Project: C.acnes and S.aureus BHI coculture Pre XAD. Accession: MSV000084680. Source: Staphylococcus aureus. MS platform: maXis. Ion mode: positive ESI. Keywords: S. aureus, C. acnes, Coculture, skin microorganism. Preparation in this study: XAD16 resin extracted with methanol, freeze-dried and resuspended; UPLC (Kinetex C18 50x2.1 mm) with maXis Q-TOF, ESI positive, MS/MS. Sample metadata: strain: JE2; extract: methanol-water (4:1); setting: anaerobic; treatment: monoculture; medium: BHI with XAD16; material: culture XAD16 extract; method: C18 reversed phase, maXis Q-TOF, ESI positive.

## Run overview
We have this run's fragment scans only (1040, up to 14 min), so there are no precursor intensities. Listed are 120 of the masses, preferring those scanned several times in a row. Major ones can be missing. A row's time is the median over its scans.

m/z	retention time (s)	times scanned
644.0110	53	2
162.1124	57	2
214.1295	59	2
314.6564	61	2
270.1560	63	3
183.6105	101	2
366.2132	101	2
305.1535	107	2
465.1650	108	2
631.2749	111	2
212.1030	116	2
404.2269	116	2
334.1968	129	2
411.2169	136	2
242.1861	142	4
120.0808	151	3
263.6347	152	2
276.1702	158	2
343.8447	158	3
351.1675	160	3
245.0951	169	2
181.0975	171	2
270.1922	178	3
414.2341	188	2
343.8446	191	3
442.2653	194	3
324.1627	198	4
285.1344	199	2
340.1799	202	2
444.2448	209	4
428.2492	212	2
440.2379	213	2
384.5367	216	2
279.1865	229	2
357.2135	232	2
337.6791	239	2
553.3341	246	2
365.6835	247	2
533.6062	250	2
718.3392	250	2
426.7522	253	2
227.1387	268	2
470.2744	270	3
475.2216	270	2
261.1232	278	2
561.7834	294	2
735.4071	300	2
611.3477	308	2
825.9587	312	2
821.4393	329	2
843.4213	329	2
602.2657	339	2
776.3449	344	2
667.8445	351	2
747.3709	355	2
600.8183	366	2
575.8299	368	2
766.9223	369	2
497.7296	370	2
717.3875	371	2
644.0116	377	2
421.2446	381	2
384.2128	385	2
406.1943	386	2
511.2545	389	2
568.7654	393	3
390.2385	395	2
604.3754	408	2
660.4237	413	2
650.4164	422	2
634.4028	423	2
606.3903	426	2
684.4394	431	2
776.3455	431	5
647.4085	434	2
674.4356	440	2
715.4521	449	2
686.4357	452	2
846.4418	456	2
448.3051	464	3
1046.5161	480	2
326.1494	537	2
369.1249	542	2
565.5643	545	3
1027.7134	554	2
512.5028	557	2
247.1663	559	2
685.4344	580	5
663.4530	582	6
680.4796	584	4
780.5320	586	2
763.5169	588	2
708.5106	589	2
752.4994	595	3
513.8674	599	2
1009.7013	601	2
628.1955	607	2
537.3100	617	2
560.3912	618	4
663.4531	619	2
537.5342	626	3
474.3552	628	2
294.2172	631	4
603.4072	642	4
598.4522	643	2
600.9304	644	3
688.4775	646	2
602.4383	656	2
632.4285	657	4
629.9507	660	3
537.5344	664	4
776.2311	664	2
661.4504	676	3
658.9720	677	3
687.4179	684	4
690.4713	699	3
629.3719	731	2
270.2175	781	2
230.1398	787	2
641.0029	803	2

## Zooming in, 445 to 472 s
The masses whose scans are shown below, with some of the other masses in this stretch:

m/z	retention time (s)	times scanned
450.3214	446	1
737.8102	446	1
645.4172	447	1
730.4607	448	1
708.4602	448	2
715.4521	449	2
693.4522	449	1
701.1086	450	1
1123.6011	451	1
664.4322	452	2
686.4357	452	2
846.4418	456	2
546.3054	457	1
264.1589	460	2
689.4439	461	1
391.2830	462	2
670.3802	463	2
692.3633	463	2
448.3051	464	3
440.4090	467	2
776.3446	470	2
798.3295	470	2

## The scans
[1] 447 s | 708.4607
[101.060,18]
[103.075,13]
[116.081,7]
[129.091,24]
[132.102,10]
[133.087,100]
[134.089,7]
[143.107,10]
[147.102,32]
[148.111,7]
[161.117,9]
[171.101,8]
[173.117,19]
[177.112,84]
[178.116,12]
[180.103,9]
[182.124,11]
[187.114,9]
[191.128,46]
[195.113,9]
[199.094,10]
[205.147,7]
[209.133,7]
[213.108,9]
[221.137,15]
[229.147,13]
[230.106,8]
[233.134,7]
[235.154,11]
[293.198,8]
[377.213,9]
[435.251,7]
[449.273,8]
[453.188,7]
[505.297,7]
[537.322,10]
By mass alone: 173.117 C9H17O3+, 171.101 C9H15O3+, 161.117 C8H17O3+, 132.102 C6H14NO2+, 116.081 C4H10N3O+, 103.075 C5H11O2+.

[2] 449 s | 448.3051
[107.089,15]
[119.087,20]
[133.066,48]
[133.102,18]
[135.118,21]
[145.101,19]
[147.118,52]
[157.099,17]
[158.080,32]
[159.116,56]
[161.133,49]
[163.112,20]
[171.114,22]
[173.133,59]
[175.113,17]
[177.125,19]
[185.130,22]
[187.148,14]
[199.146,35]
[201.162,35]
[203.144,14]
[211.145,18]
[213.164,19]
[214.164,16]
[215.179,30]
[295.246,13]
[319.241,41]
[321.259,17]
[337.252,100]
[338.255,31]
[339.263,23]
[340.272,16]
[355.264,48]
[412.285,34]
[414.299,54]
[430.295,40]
The ion is C26H42NO5+. A better scan would help confirm this.

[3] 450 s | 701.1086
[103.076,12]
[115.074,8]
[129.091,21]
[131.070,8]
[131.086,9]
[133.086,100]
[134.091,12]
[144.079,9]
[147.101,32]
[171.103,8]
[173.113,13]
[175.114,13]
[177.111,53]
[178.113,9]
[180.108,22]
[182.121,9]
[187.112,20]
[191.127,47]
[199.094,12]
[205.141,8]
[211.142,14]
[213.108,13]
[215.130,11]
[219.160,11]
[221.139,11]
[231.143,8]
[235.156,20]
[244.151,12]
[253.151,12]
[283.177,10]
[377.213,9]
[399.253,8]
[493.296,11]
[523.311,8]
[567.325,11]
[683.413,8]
By mass alone: 147.101 C7H15O3+, 133.086 C6H13O3+, 131.070 C6H11O3+, 129.091 C7H13O2+.

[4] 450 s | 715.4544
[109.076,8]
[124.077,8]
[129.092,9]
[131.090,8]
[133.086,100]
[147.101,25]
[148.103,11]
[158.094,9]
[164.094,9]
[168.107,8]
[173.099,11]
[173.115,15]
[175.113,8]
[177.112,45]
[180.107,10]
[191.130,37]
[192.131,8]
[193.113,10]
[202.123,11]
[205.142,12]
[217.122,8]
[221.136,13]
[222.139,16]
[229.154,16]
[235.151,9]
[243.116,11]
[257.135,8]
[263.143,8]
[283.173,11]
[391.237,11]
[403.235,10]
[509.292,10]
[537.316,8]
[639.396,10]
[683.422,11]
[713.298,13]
By mass alone: 147.101 C7H15O3+, 133.086 C6H13O3+, 109.076 C6H9N2+.

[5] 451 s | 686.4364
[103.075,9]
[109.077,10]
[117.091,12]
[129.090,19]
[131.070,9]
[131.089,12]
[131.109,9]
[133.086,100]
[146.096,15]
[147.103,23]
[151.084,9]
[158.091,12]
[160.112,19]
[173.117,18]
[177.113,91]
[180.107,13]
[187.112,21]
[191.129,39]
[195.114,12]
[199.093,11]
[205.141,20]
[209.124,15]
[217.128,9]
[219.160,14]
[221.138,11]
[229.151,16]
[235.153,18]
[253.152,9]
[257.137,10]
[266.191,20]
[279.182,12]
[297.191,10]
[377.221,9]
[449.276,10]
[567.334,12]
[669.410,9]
By mass alone: 160.112 C11H14N+, 146.096 C10H12N+, 133.086 C6H13O3+, 131.070 C6H11O3+, 129.090 C7H13O2+, 117.091 C6H13O2+, 103.075 C5H11O2+.

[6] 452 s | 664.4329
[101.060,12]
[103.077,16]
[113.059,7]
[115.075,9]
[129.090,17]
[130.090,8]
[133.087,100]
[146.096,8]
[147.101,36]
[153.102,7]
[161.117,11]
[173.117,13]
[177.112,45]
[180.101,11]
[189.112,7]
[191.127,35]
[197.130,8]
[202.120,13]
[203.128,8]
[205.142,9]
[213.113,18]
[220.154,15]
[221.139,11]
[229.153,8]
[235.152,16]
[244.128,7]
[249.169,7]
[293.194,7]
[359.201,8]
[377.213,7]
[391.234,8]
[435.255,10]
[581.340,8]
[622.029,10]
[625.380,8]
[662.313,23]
By mass alone: 173.117 C9H17O3+, 161.117 C8H17O3+, 153.102 C8H13N2O+, 147.101 C7H15O3+, 146.096 C10H12N+, 115.075 C6H11O2+, 113.059 C6H9O2+, 101.060 C5H9O2+.

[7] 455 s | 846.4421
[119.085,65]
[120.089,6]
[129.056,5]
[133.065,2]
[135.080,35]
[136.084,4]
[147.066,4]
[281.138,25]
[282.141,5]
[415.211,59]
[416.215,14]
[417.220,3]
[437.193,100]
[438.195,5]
By mass alone: 135.080 C9H11O+, 119.085 C9H11+.

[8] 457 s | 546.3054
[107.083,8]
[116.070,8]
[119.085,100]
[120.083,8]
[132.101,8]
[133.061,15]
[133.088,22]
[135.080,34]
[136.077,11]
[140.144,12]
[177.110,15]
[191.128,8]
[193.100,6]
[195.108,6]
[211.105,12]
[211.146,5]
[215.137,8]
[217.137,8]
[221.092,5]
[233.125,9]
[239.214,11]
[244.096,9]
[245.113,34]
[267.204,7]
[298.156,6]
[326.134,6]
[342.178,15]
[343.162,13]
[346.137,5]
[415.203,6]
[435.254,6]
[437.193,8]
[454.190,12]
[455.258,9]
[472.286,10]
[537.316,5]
Best ion formula, uncertain: C30H44NO8+.
Annotated peaks: 116.070 C5H10NO2+; 119.085 C9H11+; 132.101 C6H14NO2+; 135.080 C9H11O+; 191.128 C9H19O4+; 193.100 C15H13+; 244.096 C14H14NO3+; 343.162 C16H25NO7+•

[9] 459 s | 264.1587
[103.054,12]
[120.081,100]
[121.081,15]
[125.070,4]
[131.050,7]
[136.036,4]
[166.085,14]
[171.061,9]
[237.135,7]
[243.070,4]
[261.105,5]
[M+H]+ of C15H21NO3; a weak lead is 2-(4-methylpentanoylamino)-3-phenylpropanoic acid, CC(C)CCC(=O)NC(Cc1ccccc1)C(=O)O or something close to it. Likely class: Carboxylic acids and derivatives.
Annotated peaks: 103.054 C8H7+; 120.081 C8H10N+; 131.050 C9H7O+; 166.085 C9H12NO2+

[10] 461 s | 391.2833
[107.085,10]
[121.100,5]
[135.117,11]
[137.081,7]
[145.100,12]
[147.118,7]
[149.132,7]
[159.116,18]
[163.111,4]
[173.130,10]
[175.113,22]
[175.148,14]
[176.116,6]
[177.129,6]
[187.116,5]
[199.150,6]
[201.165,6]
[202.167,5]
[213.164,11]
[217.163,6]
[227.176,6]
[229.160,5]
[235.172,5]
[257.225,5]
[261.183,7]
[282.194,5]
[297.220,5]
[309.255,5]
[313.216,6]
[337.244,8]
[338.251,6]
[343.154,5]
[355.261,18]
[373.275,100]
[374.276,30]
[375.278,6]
The ion is C24H39O4+. A better scan would help confirm this.

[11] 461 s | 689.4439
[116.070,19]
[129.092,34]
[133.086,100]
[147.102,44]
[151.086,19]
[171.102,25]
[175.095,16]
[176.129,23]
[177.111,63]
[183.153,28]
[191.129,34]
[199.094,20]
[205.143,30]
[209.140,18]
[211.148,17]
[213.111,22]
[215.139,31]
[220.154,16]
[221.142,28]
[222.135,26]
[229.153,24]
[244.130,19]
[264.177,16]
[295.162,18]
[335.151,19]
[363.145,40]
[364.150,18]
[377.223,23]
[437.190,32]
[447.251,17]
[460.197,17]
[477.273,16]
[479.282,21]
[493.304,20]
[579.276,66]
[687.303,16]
By mass alone: 151.086 C8H11N2O+, 147.102 C7H15O3+, 133.086 C6H13O3+, 116.070 C5H10NO2+.

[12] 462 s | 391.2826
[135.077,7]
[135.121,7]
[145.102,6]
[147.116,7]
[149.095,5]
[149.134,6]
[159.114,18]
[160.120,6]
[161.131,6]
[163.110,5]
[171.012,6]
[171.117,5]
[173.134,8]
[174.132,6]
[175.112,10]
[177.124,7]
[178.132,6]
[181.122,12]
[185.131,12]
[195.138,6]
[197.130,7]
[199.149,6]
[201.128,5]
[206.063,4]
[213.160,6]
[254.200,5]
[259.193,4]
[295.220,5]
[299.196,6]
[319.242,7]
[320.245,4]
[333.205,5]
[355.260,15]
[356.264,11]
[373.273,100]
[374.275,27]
Ion C24H39O4+, likely [M+H]+ of C24H38O4; structure open. A better scan would help confirm this.
Annotated peaks: 147.116 C11H15+; 149.095 C10H13O+; 161.131 C12H17+; 171.117 C13H15+; 175.112 C12H15O+; 181.122 C11H17O2+; 185.131 C14H17+; 195.138 C12H19O2+; 199.149 C15H19+; 201.128 C14H17O+; 319.242 C24H31+; 333.205 C20H29O4+; 373.273 C24H37O3+

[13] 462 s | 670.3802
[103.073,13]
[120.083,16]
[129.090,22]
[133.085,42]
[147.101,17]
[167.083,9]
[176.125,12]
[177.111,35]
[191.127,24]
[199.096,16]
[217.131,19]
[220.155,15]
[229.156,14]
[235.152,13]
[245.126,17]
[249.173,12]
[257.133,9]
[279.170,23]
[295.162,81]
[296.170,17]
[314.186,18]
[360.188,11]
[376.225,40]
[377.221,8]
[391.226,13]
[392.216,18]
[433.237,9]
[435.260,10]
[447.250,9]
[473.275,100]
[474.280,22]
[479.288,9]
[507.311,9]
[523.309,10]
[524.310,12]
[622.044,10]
Ion C35H52N5O8+, likely [M+H]+ of C35H51N5O8; structure open. Likely class: Polypeptides. A better scan would help confirm this.
Annotated peaks: 129.090 C7H13O2+; 147.101 C7H15O3+; 191.127 C9H19O4+; 220.155 C11H18N5+; 279.170 C15H23N2O3+; 314.186 C18H24N3O2+; 360.188 C16H28N2O7+•; 376.225 C23H28N4O+•; 377.221 C24H29N2O2+; 391.226 C26H31O3+; 392.216 C20H30N3O5+; 433.237 C28H33O4+; 435.260 C22H35N4O5+; 473.275 C25H37N4O5+; 507.311 C33H39N4O+; 524.310 C30H42N3O5+

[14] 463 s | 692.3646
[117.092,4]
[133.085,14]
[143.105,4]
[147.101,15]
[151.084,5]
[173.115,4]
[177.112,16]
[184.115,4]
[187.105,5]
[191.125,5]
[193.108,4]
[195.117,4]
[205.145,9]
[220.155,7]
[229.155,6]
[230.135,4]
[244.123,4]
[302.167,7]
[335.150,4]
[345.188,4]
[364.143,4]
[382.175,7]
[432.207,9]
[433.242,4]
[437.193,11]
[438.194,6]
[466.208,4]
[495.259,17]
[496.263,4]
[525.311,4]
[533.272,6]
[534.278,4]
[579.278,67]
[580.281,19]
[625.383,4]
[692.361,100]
Appears at about the same time as scan 13, and together they fit one molecule, C35H51N5O8, as [M+H]+ there and [M+Na]+ here. That would make the ion C35H51N5NaO8+.
Annotated peaks: 143.105 C8H15O2+; 147.101 C7H15O3+; 151.084 C6H12N2NaO+; 187.105 C6H16N2NaO3+; 193.108 C9H13N4O+; 195.117 C15H15+; 205.145 C13H19NO+•; 220.155 C11H18N5+; 230.135 C9H21NNaO4+; 335.150 C19H19N4O2+; 382.175 C21H24N3O4+; 432.207 C17H30N5O8+; 437.193 C24H30NaO6+; 438.194 C17H29N5NaO7+; 466.208 C24H28N5O5+; 525.311 C34H41N2O3+; 533.272 C28H38N4NaO5+; 534.278 C25H41N3NaO8+; 579.278 C29H40N4NaO7+; 692.361 C35H51N5NaO8+ (precursor)

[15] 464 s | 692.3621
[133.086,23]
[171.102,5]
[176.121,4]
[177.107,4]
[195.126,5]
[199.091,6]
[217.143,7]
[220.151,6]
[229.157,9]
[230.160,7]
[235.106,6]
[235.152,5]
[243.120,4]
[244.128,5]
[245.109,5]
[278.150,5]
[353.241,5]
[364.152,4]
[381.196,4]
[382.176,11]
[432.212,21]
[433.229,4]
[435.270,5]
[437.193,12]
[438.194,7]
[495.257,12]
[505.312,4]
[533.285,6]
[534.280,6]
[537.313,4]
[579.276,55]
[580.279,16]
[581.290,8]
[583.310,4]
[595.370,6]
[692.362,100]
Appears at about the same time as scan 13, and the two masses fit one molecule, C35H51N5O8, as [M+H]+ there and [M+Na]+ here. The ion is then C35H51N5NaO8+.
Annotated peaks: 217.143 C11H21O4+; 229.157 C14H19N3+•; 230.160 C9H20N5O2+; 235.106 C10H13N5O2+•; 235.152 C10H20N4NaO+; 243.120 C10H20NaO5+; 278.150 C17H21NNaO+; 353.241 C17H34N2NaO4+; 381.196 C14H29N4O8+; 432.212 C22H30N3O6+; 433.229 C18H33N4O8+; 437.193 C24H30NaO6+; 495.257 C25H36N4NaO5+; 505.312 C27H46NaO7+; 537.313 C26H46N2NaO8+; 692.362 C35H51N5NaO8+ (precursor)

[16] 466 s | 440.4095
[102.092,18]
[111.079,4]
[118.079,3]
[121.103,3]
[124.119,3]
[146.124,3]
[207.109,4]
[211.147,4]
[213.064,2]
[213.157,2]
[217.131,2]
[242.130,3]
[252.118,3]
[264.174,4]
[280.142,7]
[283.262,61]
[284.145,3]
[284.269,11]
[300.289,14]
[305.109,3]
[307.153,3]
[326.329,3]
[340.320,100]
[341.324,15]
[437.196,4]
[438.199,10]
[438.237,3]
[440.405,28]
Ion C27H54NO3+, likely [M+H]+ of C27H53NO3; structure open. A better scan would help confirm this.
Possible structures for C27H53NO3 [M+H]+ (probability): 18% CCCCCCCCCCCCCCCC(=O)OCCN1C(C)(C)CC(O)CC1(C)C (in silico); 82% other
Annotated peaks: 102.092 C5H12NO+; 283.262 C18H35O2+; 300.289 C18H38NO2+; 340.320 C21H42NO2+; 440.405 C27H54NO3+ (precursor)

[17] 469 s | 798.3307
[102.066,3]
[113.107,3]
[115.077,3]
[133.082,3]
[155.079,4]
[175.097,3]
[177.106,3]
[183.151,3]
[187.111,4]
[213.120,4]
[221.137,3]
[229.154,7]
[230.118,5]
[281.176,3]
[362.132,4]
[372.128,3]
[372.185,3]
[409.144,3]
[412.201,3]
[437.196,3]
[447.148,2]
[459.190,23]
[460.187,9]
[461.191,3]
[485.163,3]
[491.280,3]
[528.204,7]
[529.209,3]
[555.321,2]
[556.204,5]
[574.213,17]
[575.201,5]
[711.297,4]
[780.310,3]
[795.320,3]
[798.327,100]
By mass alone: 113.107 C6H13N2+, 102.066 C3H8N3O+.

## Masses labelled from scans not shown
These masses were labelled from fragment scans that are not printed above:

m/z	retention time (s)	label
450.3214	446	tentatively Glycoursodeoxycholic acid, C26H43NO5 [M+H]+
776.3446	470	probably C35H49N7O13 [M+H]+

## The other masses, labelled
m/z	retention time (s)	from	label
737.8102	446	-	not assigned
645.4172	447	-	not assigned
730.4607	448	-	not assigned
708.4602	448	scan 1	not assigned
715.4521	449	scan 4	not assigned
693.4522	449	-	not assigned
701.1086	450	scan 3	not assigned
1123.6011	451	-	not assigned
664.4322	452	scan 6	not assigned
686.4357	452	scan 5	not assigned
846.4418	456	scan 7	not assigned
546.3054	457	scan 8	tentatively C30H44NO8+
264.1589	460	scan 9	tentatively 2-(4-methylpentanoylamino)-3-phenylpropanoic acid or an isomer, C15H21NO3 [M+H]+
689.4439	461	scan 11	not assigned
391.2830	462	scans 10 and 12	probably C24H38O4 [M+H]+
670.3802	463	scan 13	probably C35H51N5O8 [M+H]+
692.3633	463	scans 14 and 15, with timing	probably [M+Na]+ of the molecule that gives 670.3802 (C35H51N5O8)
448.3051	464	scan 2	probably C26H42NO5+
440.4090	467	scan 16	probably C27H53NO3 [M+H]+
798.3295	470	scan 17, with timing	probably [M+Na]+ of the molecule that gives 776.3446 (C35H49N7O13)

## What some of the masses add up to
- At 463 s, 2 masses probably come from one molecule, C35H51N5O8: 670.3802 [M+H]+ and 692.3633 [M+Na]+.
- At 470 s, 2 masses probably come from one molecule, C35H49N7O13: 776.3446 [M+H]+ and 798.3295 [M+Na]+.